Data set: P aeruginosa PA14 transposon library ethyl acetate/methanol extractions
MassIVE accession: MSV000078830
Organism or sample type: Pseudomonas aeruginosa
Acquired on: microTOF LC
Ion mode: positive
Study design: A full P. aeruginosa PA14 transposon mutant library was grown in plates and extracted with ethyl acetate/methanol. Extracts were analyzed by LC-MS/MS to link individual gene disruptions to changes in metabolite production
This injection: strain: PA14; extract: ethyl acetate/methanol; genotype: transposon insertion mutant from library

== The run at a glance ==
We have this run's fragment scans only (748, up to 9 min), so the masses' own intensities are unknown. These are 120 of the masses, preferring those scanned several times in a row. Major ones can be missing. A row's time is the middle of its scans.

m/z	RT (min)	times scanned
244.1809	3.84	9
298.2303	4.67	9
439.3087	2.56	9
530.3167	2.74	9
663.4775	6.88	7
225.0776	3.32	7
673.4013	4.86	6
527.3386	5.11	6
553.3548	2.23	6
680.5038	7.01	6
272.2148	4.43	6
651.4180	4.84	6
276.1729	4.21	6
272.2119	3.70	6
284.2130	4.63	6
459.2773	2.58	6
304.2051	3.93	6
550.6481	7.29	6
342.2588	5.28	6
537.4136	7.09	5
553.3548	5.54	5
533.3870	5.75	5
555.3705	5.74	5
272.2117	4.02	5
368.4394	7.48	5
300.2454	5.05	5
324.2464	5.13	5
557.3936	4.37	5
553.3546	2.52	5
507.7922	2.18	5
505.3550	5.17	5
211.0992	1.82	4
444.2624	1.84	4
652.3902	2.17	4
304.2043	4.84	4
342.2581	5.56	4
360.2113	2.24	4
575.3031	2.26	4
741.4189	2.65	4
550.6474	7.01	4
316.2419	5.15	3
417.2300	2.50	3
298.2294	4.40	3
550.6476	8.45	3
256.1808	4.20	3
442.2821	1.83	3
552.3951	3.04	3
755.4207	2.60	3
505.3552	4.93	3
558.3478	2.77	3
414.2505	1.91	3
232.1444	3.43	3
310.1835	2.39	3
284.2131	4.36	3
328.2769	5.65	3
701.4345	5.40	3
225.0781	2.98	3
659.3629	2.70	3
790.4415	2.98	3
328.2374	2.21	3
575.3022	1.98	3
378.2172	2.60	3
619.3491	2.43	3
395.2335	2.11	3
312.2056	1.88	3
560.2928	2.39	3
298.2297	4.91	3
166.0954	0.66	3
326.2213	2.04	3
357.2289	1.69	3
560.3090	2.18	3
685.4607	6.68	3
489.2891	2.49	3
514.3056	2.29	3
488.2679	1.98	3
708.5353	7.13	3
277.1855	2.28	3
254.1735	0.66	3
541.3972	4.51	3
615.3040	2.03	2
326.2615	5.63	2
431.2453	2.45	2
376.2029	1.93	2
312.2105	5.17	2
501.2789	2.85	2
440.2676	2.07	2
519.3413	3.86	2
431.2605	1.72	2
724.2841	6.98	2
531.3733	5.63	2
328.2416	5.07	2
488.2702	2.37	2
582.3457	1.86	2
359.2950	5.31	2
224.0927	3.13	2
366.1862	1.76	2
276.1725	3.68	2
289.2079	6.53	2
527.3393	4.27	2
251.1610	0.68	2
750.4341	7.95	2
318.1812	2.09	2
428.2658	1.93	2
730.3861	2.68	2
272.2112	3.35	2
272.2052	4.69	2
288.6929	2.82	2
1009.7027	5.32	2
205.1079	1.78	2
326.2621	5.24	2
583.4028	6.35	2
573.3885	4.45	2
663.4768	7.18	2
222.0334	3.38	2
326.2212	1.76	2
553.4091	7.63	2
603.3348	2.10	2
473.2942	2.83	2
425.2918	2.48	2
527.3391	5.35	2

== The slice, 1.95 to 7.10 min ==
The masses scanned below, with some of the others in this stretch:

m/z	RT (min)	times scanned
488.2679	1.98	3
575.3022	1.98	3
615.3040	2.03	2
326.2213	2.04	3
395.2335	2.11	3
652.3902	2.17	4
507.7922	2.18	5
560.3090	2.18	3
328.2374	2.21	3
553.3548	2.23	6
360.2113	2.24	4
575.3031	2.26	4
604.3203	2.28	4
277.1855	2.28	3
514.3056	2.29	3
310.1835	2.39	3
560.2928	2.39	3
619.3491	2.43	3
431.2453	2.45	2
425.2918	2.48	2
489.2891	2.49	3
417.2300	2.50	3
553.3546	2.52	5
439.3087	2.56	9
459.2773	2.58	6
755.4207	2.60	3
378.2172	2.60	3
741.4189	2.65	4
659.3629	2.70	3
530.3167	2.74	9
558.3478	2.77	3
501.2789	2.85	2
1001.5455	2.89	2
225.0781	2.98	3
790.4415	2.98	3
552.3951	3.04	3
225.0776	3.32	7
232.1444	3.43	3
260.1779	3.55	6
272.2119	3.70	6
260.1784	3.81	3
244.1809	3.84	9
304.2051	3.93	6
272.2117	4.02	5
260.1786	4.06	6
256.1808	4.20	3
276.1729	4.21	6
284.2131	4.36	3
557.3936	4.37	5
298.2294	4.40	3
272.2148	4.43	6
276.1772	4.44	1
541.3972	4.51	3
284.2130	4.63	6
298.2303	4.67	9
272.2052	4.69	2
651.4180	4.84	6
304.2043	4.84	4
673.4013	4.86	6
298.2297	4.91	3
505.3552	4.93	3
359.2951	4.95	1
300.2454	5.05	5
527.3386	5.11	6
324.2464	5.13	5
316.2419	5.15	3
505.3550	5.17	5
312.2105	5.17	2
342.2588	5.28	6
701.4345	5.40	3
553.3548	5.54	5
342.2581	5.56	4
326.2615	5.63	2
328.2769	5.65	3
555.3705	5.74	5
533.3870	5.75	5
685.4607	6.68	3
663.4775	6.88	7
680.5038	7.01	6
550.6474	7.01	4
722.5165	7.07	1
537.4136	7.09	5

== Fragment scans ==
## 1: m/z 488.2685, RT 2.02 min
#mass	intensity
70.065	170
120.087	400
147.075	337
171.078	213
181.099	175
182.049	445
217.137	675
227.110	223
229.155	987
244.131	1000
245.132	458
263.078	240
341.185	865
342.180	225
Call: Best ion formula, uncertain: C21H38N5O8+. This spectrum alone may not be enough to confirm it.
Fragment ions: 70.065 C4H8N+ | 171.078 C7H11N2O3+ | 181.099 C9H13N2O2+ | 227.110 C8H19O7+ | 229.155 C11H21N2O3+

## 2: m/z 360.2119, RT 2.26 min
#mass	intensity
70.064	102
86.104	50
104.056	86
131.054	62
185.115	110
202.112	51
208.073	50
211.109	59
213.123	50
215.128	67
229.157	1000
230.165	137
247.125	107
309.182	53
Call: Best ion formula, uncertain: C16H30N3O6+. This spectrum alone may not be enough to confirm it.
Fragment ions: 70.064 C4H8N+ | 211.109 C10H15N2O3+ | 213.123 C10H17N2O3+ | 215.128 C11H19O4+ | 230.165 C14H20N3+

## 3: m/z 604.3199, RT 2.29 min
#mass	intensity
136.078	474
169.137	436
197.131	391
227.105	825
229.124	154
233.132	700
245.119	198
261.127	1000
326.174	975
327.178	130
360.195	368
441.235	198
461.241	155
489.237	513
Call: Likely CC(C)C(N)C(=O)N1CCCC1C(=O)NC(Cc1ccc(O)cc1)C(=O)N1CCCC1C(=O)NC(CCC(N)=O)C(=O)O or a close isomer (C29H42N6O8, [M+H]+). Class: Polypeptides. What was isolated is the M+1 isotope of that ion.

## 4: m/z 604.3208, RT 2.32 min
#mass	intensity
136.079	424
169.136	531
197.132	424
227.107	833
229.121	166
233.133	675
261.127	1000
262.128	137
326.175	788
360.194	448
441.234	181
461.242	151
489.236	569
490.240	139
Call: Tentatively CC(C)C(N)C(=O)N1CCCC1C(=O)NC(Cc1ccc(O)cc1)C(=O)N1CCCC1C(=O)NC(CCC(N)=O)C(=O)O or a related isomer (C29H42N6O8, [M+H]+). What was isolated is the M+1 isotope of that ion.

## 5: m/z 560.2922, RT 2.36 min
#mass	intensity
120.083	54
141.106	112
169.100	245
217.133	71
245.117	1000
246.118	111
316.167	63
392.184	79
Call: Likely formula C24H41N5O10 ([M+H]+, ion C24H42N5O10+). A better scan would help confirm this.
Possible structures for C24H41N5O10 [M+H]+ (probability): 9% CCC(C)C(NC(=O)C(CCC(=O)O)NC(=O)C(N)C(C)O)C(=O)N1CCCC1C(=O)NC(C(=O)O)C(C)O (in silico) | 5% CC(C)CC(NC(=O)C(CCC(=O)O)NC(=O)C(N)C(C)O)C(=O)N1CCCC1C(=O)NC(C(=O)O)C(C)O (in silico) | 86% something else
Fragment ions: 169.100 C13H13+ | 217.133 C13H17N2O+ | 245.117 C15H17O3+

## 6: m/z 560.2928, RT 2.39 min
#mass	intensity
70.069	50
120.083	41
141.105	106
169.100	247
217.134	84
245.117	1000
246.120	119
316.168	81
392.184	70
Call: Likely formula C24H41N5O10 ([M+H]+, ion C24H42N5O10+). A better scan would help confirm this.
Possible structures for C24H41N5O10 [M+H]+ (probability): 9% CCC(C)C(NC(=O)C(CCC(=O)O)NC(=O)C(N)C(C)O)C(=O)N1CCCC1C(=O)NC(C(=O)O)C(C)O (in silico) | 5% CC(C)CC(NC(=O)C(CCC(=O)O)NC(=O)C(N)C(C)O)C(=O)N1CCCC1C(=O)NC(C(=O)O)C(C)O (in silico) | 86% something else
Fragment ions: 169.100 C13H13+ | 217.134 C13H17N2O+ | 245.117 C15H17O3+

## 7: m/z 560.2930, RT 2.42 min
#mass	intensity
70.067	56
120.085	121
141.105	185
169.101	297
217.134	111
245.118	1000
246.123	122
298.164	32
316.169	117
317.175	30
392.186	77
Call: Likely formula C24H41N5O10 ([M+H]+, ion C24H42N5O10+). A better scan would help confirm this.
Possible structures for C24H41N5O10 [M+H]+ (probability): 10% CCC(C)C(NC(=O)C(CCC(=O)O)NC(=O)C(N)C(C)O)C(=O)N1CCCC1C(=O)NC(C(=O)O)C(C)O (in silico) | 6% CC(C)CC(NC(=O)C(CCC(=O)O)NC(=O)C(N)C(C)O)C(=O)N1CCCC1C(=O)NC(C(=O)O)C(C)O (in silico) | 84% something else
Fragment ions: 169.101 C13H13+ | 217.134 C13H17N2O+ | 245.118 C15H17O3+ | 316.169 C10H26N3O8+

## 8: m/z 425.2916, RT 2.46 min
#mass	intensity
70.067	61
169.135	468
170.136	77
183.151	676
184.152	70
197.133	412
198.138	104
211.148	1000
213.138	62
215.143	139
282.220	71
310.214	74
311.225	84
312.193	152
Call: Best ion formula, uncertain: C24H41O6+. This spectrum alone may not be enough to confirm it.
Fragment ions: 197.133 C15H17+ | 211.148 C16H19+ | 215.143 C15H19O+ | 311.225 C18H31O4+

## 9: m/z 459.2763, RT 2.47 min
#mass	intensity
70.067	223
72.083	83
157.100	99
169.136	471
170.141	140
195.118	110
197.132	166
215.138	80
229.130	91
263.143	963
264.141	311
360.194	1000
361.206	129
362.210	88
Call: Best ion formula, uncertain: C27H39O6+. This spectrum alone may not be enough to confirm it. Some main peaks are unassigned, so the spectrum may be mixed.

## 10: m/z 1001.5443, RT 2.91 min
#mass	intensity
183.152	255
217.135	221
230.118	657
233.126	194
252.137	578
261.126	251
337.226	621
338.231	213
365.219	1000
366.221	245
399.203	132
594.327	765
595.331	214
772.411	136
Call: Best ion formula, uncertain: C47H73N10O14+. This spectrum alone may not be enough to confirm it.
Possible structures for C47H72N10O14 [M+H]+ (probability): 19% CC(C)CC(NC(=O)C(NC(=O)C1CCCN1C(=O)C(CCC(=O)O)NC(=O)C(CCC(N)=O)NC(=O)C(N)Cc1ccc(O)cc1)C(C)C)C(=O)NCC(=O)N1CCCC1C(=O)NC(C(=O)O)C(C)C | 81% something else
Fragment ions: 217.135 C13H17N2O+ | 252.137 C17H18NO+

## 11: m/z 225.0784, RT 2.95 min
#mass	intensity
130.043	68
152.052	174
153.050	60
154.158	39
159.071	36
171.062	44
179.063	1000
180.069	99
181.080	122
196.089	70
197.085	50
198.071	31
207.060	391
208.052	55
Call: Best ion formula, uncertain: C12H9N4O+. Some main peaks are unassigned, so the spectrum may be mixed.

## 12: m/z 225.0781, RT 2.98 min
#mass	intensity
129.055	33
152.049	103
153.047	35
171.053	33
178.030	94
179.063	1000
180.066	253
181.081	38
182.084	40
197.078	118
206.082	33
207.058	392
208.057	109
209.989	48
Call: Best ion formula, uncertain: C12H9N4O+. A better scan would help confirm this. Some main peaks are unassigned, so the spectrum may be mixed.

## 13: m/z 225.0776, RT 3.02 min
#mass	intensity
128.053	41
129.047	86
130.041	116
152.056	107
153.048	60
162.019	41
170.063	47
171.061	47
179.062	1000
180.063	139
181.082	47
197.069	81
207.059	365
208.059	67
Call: Best ion formula, uncertain: C12H9N4O+. Some main peaks are unassigned, so the spectrum may be mixed.

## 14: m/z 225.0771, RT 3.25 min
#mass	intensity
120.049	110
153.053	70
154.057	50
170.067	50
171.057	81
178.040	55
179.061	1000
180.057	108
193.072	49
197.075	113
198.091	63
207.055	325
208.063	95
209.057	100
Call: Best ion formula, uncertain: C12H9N4O+.

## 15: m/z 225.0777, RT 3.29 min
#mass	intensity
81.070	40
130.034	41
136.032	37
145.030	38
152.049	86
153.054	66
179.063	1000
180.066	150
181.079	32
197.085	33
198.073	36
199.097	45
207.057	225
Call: Best ion formula, uncertain: C12H9N4O+. Some main peaks are unassigned, so the spectrum may be mixed.

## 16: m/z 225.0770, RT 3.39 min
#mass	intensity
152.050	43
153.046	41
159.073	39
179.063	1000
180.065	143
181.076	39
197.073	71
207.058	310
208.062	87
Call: Best ion formula, uncertain: C12H9N4O+. Some main peaks are unassigned, so the spectrum may be mixed.

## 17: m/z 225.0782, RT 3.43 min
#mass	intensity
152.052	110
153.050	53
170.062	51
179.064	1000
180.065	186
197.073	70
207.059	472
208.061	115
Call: Best ion formula, uncertain: C12H9N4O+. Some main peaks are unassigned, so the spectrum may be mixed.

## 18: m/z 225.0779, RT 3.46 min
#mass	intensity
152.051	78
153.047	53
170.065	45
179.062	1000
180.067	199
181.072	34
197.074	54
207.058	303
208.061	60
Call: Best ion formula, uncertain: C12H9N4O+.

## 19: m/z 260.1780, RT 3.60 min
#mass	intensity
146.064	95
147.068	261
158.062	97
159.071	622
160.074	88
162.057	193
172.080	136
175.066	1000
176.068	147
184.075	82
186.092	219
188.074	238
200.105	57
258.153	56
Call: Best ion formula, uncertain: C15H22N3O+. This spectrum alone may not be enough to confirm it.

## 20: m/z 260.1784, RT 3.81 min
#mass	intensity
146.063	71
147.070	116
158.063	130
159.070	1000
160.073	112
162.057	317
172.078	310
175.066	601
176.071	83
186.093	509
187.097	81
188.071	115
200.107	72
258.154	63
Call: Best ion formula, uncertain: C15H22N3O+. This spectrum alone may not be enough to confirm it.

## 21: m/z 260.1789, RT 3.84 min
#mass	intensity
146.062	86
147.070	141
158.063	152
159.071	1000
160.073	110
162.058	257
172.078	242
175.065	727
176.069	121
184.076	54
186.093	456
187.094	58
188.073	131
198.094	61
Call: Best ion formula, uncertain: C15H22N3O+. This spectrum alone may not be enough to confirm it.

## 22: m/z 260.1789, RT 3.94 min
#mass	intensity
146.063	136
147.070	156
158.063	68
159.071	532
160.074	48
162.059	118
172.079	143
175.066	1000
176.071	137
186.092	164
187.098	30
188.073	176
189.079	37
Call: Best ion formula, uncertain: C15H22N3O+. This spectrum alone may not be enough to confirm it.

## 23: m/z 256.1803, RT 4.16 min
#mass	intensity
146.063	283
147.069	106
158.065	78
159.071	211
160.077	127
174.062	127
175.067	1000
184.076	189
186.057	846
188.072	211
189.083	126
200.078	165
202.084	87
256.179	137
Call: Probably not a sample metabolite as such: calcium adduct ion, CaC12H28N2O+. A better scan would help confirm this.

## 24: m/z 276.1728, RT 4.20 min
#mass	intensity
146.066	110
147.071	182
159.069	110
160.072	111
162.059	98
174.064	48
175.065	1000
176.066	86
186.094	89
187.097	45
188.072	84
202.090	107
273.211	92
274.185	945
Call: Probably not a sample metabolite as such: calcium adduct ion, CaC16H28O+.

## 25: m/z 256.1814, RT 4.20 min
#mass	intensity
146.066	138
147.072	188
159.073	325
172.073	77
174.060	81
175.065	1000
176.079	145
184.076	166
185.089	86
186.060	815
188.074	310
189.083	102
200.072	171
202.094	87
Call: Probably not a sample metabolite as such: calcium adduct ion, CaC12H28N2O+.

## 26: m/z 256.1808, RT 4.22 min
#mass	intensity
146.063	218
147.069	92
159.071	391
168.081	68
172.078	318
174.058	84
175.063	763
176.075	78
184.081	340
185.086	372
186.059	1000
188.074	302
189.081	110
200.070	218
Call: Probably not a sample metabolite as such: calcium adduct ion, CaC12H28N2O+.

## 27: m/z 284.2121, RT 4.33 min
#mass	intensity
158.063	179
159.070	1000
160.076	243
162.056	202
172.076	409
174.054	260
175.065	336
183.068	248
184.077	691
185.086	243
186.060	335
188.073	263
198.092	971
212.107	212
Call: Probably not a sample metabolite as such: calcium adduct ion, CaC14H32N2O+.

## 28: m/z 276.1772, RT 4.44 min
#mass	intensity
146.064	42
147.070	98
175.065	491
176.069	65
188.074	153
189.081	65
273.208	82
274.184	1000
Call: Probably not a sample metabolite as such: calcium adduct ion, CaC16H28O+.

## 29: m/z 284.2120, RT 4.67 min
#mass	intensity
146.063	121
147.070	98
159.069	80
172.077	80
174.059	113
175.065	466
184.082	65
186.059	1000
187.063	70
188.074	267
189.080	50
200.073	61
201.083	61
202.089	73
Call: Probably not a sample metabolite as such: calcium adduct ion, CaC14H32N2O+.

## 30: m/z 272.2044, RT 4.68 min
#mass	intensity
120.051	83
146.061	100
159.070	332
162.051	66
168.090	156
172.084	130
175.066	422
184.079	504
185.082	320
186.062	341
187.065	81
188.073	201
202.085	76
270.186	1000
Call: Best ion formula, uncertain: C18H26NO+. A better scan would help confirm this.

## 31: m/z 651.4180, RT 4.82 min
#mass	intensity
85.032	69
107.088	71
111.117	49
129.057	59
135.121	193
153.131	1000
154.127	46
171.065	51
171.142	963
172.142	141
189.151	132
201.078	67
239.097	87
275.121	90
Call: Best ion formula, uncertain: C36H59O10+. A better scan would help confirm this. Some main peaks are unassigned, so the spectrum may be mixed.

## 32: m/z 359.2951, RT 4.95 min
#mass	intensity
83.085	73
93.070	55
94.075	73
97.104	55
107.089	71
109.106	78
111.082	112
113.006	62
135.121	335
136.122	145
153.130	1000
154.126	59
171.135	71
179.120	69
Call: Best ion formula, uncertain: C24H39O2+. Some main peaks are unassigned, so the spectrum may be mixed.

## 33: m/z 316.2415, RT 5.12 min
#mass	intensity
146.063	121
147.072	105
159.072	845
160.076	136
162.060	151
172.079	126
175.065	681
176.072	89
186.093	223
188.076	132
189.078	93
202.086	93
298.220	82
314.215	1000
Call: Probably not a sample metabolite as such: calcium adduct ion, CaC15H36N2O2+. A better scan would help confirm this.

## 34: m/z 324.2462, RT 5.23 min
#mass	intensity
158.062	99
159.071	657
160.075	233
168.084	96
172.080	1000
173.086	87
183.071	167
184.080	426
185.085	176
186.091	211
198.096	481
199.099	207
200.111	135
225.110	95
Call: Probably not a sample metabolite as such: calcium adduct ion, CaC17H36N2O+.

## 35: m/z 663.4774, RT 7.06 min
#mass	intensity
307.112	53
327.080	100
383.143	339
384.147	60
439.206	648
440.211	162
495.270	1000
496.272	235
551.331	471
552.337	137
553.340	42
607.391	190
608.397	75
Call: Best ion formula, uncertain: C37H68NaO8+. This spectrum alone may not be enough to confirm it. Some main peaks are unassigned, so the spectrum may be mixed.

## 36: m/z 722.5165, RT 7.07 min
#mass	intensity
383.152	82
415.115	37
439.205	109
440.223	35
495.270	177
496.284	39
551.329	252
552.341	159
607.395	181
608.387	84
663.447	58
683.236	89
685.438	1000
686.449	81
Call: Best ion formula, uncertain: C39H74NNaO7P+. Another ion of the same compound would help confirm this. Some main peaks are unassigned, so the spectrum may be mixed.

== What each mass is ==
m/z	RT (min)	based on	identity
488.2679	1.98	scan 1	tentatively C21H38N5O8+
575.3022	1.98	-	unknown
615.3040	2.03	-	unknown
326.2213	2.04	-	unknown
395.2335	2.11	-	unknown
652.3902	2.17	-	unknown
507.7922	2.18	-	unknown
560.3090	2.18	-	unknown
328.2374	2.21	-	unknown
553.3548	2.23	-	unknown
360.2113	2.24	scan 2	tentatively C16H30N3O6+
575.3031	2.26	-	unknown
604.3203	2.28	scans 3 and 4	perhaps an isotope peak of C29H43N6O8+
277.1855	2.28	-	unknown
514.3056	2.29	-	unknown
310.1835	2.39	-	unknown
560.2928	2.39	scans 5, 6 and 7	probably C24H41N5O10 [M+H]+
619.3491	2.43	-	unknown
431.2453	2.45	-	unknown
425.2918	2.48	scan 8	tentatively C24H41O6+
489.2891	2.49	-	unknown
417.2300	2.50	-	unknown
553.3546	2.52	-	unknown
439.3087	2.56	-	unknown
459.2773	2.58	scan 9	tentatively C27H39O6+ (the spectrum may be mixed)
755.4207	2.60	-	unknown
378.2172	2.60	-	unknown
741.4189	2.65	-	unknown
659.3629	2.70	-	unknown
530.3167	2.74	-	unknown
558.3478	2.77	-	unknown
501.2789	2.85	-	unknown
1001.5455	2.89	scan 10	tentatively C47H73N10O14+
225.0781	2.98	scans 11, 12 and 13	tentatively C12H9N4O+ (the spectrum may be mixed)
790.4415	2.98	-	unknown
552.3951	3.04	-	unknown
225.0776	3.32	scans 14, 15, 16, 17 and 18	tentatively C12H9N4O+
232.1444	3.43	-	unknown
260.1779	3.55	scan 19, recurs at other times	tentatively C15H22N3O+ (perhaps background, or a peak's tail)
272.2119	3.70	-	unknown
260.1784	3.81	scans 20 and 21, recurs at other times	tentatively C15H22N3O+ (perhaps background, or a peak's tail)
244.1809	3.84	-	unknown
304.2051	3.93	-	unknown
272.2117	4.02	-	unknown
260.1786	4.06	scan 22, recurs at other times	tentatively C15H22N3O+ (perhaps background, or a peak's tail)
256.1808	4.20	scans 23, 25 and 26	probably a calcium adduct ion
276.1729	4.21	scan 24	probably a calcium adduct ion
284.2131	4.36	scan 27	probably a calcium adduct ion
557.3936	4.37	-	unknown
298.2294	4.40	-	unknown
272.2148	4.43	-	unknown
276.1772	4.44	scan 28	probably a calcium adduct ion
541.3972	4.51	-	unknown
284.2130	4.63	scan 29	probably a calcium adduct ion
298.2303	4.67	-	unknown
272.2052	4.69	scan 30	tentatively C18H26NO+
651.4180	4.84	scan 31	tentatively C36H59O10+ (the spectrum may be mixed)
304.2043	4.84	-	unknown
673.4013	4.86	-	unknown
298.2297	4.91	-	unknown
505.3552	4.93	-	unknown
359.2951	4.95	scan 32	tentatively C24H39O2+ (the spectrum may be mixed)
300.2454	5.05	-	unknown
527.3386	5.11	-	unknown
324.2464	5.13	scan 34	probably a calcium adduct ion
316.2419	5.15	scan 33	probably a calcium adduct ion
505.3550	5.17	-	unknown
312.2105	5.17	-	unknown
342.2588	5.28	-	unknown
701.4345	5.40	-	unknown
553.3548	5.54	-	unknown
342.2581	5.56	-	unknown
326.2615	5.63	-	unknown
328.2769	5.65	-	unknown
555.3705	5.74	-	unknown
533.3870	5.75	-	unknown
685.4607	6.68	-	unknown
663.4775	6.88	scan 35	tentatively C37H68NaO8+ (the spectrum may be mixed)
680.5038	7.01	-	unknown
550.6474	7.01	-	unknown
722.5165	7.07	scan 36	tentatively C39H74NNaO7P+ (the spectrum may be mixed)
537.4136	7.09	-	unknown